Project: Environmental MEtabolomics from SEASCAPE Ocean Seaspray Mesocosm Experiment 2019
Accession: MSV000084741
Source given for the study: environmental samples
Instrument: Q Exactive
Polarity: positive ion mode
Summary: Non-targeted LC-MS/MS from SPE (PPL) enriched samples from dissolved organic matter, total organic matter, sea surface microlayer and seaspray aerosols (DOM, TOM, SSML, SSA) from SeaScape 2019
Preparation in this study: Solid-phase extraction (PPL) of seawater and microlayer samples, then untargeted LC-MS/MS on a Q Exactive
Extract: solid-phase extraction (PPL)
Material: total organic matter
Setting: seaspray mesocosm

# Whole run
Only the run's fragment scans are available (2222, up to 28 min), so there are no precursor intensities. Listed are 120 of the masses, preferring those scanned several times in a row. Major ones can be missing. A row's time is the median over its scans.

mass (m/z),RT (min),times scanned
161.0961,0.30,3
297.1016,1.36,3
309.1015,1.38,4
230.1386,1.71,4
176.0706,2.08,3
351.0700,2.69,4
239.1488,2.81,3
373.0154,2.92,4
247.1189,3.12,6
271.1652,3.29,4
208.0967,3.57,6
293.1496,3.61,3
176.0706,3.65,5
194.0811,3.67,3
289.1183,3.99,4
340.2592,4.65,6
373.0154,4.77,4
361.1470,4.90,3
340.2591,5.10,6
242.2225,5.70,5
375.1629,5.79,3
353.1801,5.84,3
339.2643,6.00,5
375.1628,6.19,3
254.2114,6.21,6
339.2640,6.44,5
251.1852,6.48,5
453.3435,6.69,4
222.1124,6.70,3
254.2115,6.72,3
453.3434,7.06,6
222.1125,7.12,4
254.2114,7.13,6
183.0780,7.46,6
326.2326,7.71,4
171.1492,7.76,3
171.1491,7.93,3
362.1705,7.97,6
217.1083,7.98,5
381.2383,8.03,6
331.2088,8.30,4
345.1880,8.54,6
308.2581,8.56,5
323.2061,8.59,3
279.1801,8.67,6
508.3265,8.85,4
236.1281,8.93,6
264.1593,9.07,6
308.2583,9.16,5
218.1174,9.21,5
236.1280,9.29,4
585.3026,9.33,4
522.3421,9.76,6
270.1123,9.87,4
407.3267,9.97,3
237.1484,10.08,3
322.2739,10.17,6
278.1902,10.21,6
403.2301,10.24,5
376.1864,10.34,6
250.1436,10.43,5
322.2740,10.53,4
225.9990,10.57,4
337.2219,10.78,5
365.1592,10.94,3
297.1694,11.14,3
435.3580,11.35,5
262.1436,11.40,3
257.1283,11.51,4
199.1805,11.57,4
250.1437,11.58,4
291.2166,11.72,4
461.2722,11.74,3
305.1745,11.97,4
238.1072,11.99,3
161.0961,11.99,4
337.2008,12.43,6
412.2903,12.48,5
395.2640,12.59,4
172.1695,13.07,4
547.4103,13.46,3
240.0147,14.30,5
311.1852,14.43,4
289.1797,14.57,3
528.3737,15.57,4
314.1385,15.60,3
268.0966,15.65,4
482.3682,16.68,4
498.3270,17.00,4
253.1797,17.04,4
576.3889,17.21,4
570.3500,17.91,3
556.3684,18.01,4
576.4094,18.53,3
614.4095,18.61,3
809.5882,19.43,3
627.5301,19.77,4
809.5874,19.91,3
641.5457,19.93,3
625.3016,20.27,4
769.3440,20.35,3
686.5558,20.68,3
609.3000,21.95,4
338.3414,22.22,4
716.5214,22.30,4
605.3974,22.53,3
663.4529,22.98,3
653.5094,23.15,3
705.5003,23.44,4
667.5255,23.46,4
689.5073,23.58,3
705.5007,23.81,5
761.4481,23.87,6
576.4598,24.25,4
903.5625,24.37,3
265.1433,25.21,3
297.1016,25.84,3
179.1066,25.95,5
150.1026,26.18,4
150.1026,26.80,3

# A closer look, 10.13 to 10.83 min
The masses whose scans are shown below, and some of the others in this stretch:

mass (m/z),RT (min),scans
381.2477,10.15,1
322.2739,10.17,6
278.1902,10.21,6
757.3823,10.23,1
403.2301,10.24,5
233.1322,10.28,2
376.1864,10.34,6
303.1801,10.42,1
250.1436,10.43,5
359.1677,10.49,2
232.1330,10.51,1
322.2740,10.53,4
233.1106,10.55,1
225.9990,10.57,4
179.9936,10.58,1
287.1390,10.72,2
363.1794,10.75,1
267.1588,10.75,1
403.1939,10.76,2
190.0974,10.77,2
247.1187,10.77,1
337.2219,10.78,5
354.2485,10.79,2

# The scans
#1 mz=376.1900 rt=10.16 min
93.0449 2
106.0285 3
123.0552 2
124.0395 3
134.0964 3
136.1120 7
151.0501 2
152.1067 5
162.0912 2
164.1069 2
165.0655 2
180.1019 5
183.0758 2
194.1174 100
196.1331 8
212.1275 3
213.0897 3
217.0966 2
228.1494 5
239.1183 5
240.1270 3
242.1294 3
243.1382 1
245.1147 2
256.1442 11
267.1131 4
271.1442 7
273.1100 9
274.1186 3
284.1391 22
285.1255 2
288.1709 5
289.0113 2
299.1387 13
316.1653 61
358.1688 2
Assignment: By mass alone: 152.1067 C9H14NO+, 136.1120 C9H14N+.

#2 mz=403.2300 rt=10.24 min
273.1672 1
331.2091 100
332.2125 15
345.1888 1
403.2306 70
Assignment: Ion C18H36NaO8+, likely [M+Na]+ of C18H36O8; structure open. (p = 0.85).
Fragment ions: 403.2306 C18H36NaO8+ (precursor); 331.2091 C15H32NaO6+

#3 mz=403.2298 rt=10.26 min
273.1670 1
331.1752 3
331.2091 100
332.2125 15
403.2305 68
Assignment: Ion C18H36NaO8+, likely [M+Na]+ of C18H36O8; structure open. (p = 0.85).
Fragment ions: 403.2305 C18H36NaO8+ (precursor); 331.2091 C15H32NaO6+

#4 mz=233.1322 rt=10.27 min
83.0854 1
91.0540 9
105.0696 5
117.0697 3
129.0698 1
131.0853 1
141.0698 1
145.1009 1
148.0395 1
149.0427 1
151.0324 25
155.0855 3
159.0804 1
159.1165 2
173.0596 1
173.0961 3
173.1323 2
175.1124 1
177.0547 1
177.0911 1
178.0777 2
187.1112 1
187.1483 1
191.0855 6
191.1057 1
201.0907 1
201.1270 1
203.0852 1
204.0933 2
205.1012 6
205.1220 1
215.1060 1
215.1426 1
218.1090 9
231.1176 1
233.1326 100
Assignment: Ion formula probably C18H17+. (p = 0.81).
Fragment ions: 233.1326 C18H17+ (precursor); 218.1090 C17H14+•; 205.1012 C16H13+; 191.0855 C15H11+; 155.0855 C12H11+; 145.1009 C11H13+; 117.0697 C9H9+; 105.0696 C8H9+; 91.0540 C7H7+

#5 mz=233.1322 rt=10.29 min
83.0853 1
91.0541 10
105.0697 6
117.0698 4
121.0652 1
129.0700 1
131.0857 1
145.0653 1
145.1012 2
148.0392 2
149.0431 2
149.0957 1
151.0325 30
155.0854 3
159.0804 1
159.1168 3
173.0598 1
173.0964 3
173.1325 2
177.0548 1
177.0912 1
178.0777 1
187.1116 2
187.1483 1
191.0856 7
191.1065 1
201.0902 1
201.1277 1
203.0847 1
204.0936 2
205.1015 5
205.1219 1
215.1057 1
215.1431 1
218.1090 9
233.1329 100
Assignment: Ion formula probably C18H17+. (p = 0.81).
Fragment ions: 233.1329 C18H17+ (precursor); 218.1090 C17H14+•; 205.1015 C16H13+; 191.0856 C15H11+; 155.0854 C12H11+; 145.1012 C11H13+; 117.0698 C9H9+; 105.0697 C8H9+; 91.0541 C7H7+

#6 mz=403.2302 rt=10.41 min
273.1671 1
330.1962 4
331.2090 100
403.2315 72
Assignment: Ion formula probably C18H36NaO8+. (p = 0.83).
Fragment ions: 403.2315 C18H36NaO8+ (precursor); 331.2090 C15H32NaO6+

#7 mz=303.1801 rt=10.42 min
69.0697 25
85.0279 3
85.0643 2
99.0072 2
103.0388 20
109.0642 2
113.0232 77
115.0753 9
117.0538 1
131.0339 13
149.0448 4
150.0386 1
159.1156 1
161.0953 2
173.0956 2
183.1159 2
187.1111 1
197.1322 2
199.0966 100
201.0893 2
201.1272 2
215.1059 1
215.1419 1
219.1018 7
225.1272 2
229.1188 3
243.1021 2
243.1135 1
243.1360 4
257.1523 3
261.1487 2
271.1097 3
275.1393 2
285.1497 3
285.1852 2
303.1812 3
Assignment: Ion C15H27O6+, likely [M+H]+ of C15H26O6; structure open. (p = 0.92).
Candidates for C15H26O6 [M+H]+, with the chance of each: bis(2-hydroxypentyl) 2-methylidenebutanedioate, C=C(CC(=O)OCC(O)CCC)C(=O)OCC(O)CCC 0.15; bis(2-hydroxy-3-methylbutyl) 2-methylidenebutanedioate, C=C(CC(=O)OCC(O)C(C)C)C(=O)OCC(O)C(C)C 0.06; C=C(CC(=O)OCC(C)(C)CO)C(=O)OCC(C)(C)CO (in silico) 0.03; something else 0.76
Fragment ions: 303.1812 C15H27O6+ (precursor); 219.1018 C13H15O3+; 199.0966 C10H15O4+; 149.0448 C5H9O5+; 131.0339 C5H7O4+; 115.0753 C6H11O2+; 113.0232 C5H5O3+; 103.0388 C4H7O3+; 69.0697 C5H9+

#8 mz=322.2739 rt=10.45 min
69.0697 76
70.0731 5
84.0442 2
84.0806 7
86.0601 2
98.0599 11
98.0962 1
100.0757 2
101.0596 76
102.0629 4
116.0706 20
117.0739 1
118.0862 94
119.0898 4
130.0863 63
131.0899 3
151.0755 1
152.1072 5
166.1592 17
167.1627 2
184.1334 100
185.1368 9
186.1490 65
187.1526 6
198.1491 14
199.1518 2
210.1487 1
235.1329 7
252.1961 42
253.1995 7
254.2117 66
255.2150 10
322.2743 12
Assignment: Ion C20H36NO2+, likely [M+H]+ of C20H35NO2; structure open. (p = 0.87).
Fragment ions: 322.2743 C20H36NO2+ (precursor); 254.2117 C15H28NO2+; 252.1961 C15H26NO2+; 198.1491 C11H20NO2+; 186.1490 C10H20NO2+; 184.1334 C10H18NO2+; 166.1592 C11H20N+; 152.1072 C9H14NO+; 130.0863 C6H12NO2+; 118.0862 C5H12NO2+; 116.0706 C5H10NO2+; 101.0596 C5H9O2+; 98.0599 C5H8NO+; 84.0806 C5H10N+; 69.0697 C5H9+

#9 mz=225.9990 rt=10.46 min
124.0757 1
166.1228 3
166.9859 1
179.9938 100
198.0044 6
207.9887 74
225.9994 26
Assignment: Likely 2-(1,3-benzothiazol-2-ylsulfanyl)acetic acid, O=C(O)CSc1nc2ccccc2s1 (C9H7NO2S2, [M+H]+). (p = 0.79). Likely class: Benzothiazoles.
Candidates for C9H7NO2S2 [M+H]+, with the chance of each: 2-(1,3-benzothiazol-2-ylsulfanyl)acetic acid, O=C(O)CSc1nc2ccccc2s1 0.79; something else 0.21
Fragment ions: 225.9994 C9H8NO2S2+ (precursor); 207.9887 C9H6NOS2+; 198.0044 C8H8NOS2+; 179.9938 C8H6NS2+

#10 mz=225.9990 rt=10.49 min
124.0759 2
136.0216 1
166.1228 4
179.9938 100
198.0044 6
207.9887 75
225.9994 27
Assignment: Likely 2-(1,3-benzothiazol-2-ylsulfanyl)acetic acid, O=C(O)CSc1nc2ccccc2s1 (C9H7NO2S2, [M+H]+). (p = 0.79). Likely class: Benzothiazoles.
Candidates for C9H7NO2S2 [M+H]+, with the chance of each: 2-(1,3-benzothiazol-2-ylsulfanyl)acetic acid, O=C(O)CSc1nc2ccccc2s1 0.79; something else 0.21
Fragment ions: 225.9994 C9H8NO2S2+ (precursor); 207.9887 C9H6NOS2+; 198.0044 C8H8NOS2+; 179.9938 C8H6NS2+

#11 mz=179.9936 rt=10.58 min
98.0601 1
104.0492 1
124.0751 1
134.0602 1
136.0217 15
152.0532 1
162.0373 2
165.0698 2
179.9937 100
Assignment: Ion formula probably C8H6NS2+. (p = 0.57).
Candidates, with the chance of each: 1,3-benzothiazole-2-carbothialdehyde, S=Cc1nc2ccccc2s1 as [M+H]+ 0.19; 1,3-benzothiazol-2-ylsulfanylmethanol, OCSc1nc2ccccc2s1 as [M+H-H2O]+ 0.06; cyclohepta[d][1,3]thiazole-2-thione, S=c1nc2cccccc-2s1 as [M+H]+ 0.05; 1,4-benzothiazine-2-thione, S=c1cnc2ccccc2s1 as [M+H]+ 0.04; 3,1-benzothiazine-4-thione, S=c1scnc2ccccc12 as [M+H]+ 0.03; something else 0.63
Fragment ions: 179.9937 C8H6NS2+ (precursor); 136.0217 C7H6NS+; 104.0492 C7H6N+

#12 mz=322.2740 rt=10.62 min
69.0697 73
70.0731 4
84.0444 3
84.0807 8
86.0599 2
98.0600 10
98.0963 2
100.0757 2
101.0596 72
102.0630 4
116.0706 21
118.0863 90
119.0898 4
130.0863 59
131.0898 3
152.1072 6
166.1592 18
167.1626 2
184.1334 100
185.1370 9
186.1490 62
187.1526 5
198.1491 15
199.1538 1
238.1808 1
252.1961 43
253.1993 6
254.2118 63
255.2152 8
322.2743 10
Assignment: Ion C20H36NO2+, likely [M+H]+ of C20H35NO2; structure open. (p = 0.87).
Fragment ions: 322.2743 C20H36NO2+ (precursor); 254.2118 C15H28NO2+; 252.1961 C15H26NO2+; 198.1491 C11H20NO2+; 186.1490 C10H20NO2+; 184.1334 C10H18NO2+; 166.1592 C11H20N+; 152.1072 C9H14NO+; 130.0863 C6H12NO2+; 118.0863 C5H12NO2+; 116.0706 C5H10NO2+; 101.0596 C5H9O2+; 98.0600 C5H8NO+; 84.0807 C5H10N+; 69.0697 C5H9+

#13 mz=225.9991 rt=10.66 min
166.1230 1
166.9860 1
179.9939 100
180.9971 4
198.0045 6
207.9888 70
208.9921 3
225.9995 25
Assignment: Likely 2-(1,3-benzothiazol-2-ylsulfanyl)acetic acid, O=C(O)CSc1nc2ccccc2s1 (C9H7NO2S2, [M+H]+). (p = 0.79). Likely class: Benzothiazoles.
Candidates for C9H7NO2S2 [M+H]+, with the chance of each: 2-(1,3-benzothiazol-2-ylsulfanyl)acetic acid, O=C(O)CSc1nc2ccccc2s1 0.79; something else 0.21
Fragment ions: 225.9995 C9H8NO2S2+ (precursor); 207.9888 C9H6NOS2+; 198.0045 C8H8NOS2+; 179.9939 C8H6NS2+

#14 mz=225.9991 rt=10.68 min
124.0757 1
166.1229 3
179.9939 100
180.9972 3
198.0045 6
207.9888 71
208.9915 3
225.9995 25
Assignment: Likely 2-(1,3-benzothiazol-2-ylsulfanyl)acetic acid, O=C(O)CSc1nc2ccccc2s1 (C9H7NO2S2, [M+H]+). (p = 0.79). Likely class: Benzothiazoles.
Candidates for C9H7NO2S2 [M+H]+, with the chance of each: 2-(1,3-benzothiazol-2-ylsulfanyl)acetic acid, O=C(O)CSc1nc2ccccc2s1 0.79; something else 0.21
Fragment ions: 225.9995 C9H8NO2S2+ (precursor); 207.9888 C9H6NOS2+; 198.0045 C8H8NOS2+; 179.9939 C8H6NS2+

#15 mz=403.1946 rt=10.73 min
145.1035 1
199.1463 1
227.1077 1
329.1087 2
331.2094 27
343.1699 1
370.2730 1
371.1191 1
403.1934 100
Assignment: Ion formula probably C17H32NaO9+. This ion alone may not settle the call. (p = 0.56).
Fragment ions: 403.1934 C17H32NaO9+ (precursor); 331.2094 C15H32NaO6+

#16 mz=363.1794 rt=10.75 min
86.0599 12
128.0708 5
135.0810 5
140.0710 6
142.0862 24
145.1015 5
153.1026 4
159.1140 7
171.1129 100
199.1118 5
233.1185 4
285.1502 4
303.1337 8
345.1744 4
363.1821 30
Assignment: Composition C20H27O6+; not identified further. A better scan would help confirm this. Much of the strong signal is not assigned to this ion.

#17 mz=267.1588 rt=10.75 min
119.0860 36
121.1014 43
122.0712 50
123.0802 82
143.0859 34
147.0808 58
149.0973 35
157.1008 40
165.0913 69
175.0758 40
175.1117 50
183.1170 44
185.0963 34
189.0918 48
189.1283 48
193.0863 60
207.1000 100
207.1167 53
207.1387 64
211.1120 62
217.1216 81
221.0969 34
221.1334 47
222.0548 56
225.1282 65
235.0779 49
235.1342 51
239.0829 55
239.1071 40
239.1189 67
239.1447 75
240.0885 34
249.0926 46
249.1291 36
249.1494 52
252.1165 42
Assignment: Composition C15H23O4+; not identified further.

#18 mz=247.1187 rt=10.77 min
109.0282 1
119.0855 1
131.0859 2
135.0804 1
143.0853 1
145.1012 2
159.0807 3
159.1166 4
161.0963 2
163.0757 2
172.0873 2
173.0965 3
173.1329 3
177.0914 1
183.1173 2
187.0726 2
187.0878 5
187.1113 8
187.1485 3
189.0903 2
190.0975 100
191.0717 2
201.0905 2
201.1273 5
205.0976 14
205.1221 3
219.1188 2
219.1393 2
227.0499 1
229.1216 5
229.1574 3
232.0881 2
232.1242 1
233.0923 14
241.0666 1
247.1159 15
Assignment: Ion C12H15N4O2+, likely [M+H]+ of C12H14N4O2; structure open. (p = 0.87).
Fragment ions: 247.1159 C12H15N4O2+ (precursor); 205.0976 C11H13N2O2+; 190.0975 C10H12N3O+

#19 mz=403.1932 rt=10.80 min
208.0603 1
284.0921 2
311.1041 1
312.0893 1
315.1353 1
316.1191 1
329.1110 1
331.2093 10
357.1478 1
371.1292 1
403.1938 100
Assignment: Ion formula probably C17H32NaO9+. This ion alone may not settle the call. (p = 0.65).
Fragment ions: 403.1938 C17H32NaO9+ (precursor); 331.2093 C15H32NaO6+

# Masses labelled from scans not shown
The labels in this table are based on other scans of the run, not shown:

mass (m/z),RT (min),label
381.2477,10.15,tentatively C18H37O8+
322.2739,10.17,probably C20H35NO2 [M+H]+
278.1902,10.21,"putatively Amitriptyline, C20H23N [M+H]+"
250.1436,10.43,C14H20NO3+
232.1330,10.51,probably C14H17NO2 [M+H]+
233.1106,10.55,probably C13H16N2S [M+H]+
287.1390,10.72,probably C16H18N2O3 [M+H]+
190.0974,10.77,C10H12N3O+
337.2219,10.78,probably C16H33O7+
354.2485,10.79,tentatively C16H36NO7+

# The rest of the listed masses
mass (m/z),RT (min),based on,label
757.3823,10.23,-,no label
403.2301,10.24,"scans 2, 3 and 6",probably C18H36O8 [M+Na]+
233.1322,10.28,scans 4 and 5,tentatively C18H17+
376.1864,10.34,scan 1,no label
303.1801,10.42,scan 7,probably C15H26O6 [M+H]+
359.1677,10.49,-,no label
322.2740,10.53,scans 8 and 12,probably C20H35NO2 [M+H]+
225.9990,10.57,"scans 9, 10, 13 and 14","likely 2-(1,3-benzothiazol-2-ylsulfanyl)acetic acid, C9H7NO2S2 [M+H]+, usually a lab contaminant"
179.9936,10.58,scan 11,tentatively C8H6NS2+
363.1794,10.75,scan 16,probably C20H27O6+ (the spectrum may be mixed)
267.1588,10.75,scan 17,probably C15H23O4+
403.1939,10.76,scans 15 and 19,tentatively C17H32NaO9+
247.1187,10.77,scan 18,probably C12H14N4O2 [M+H]+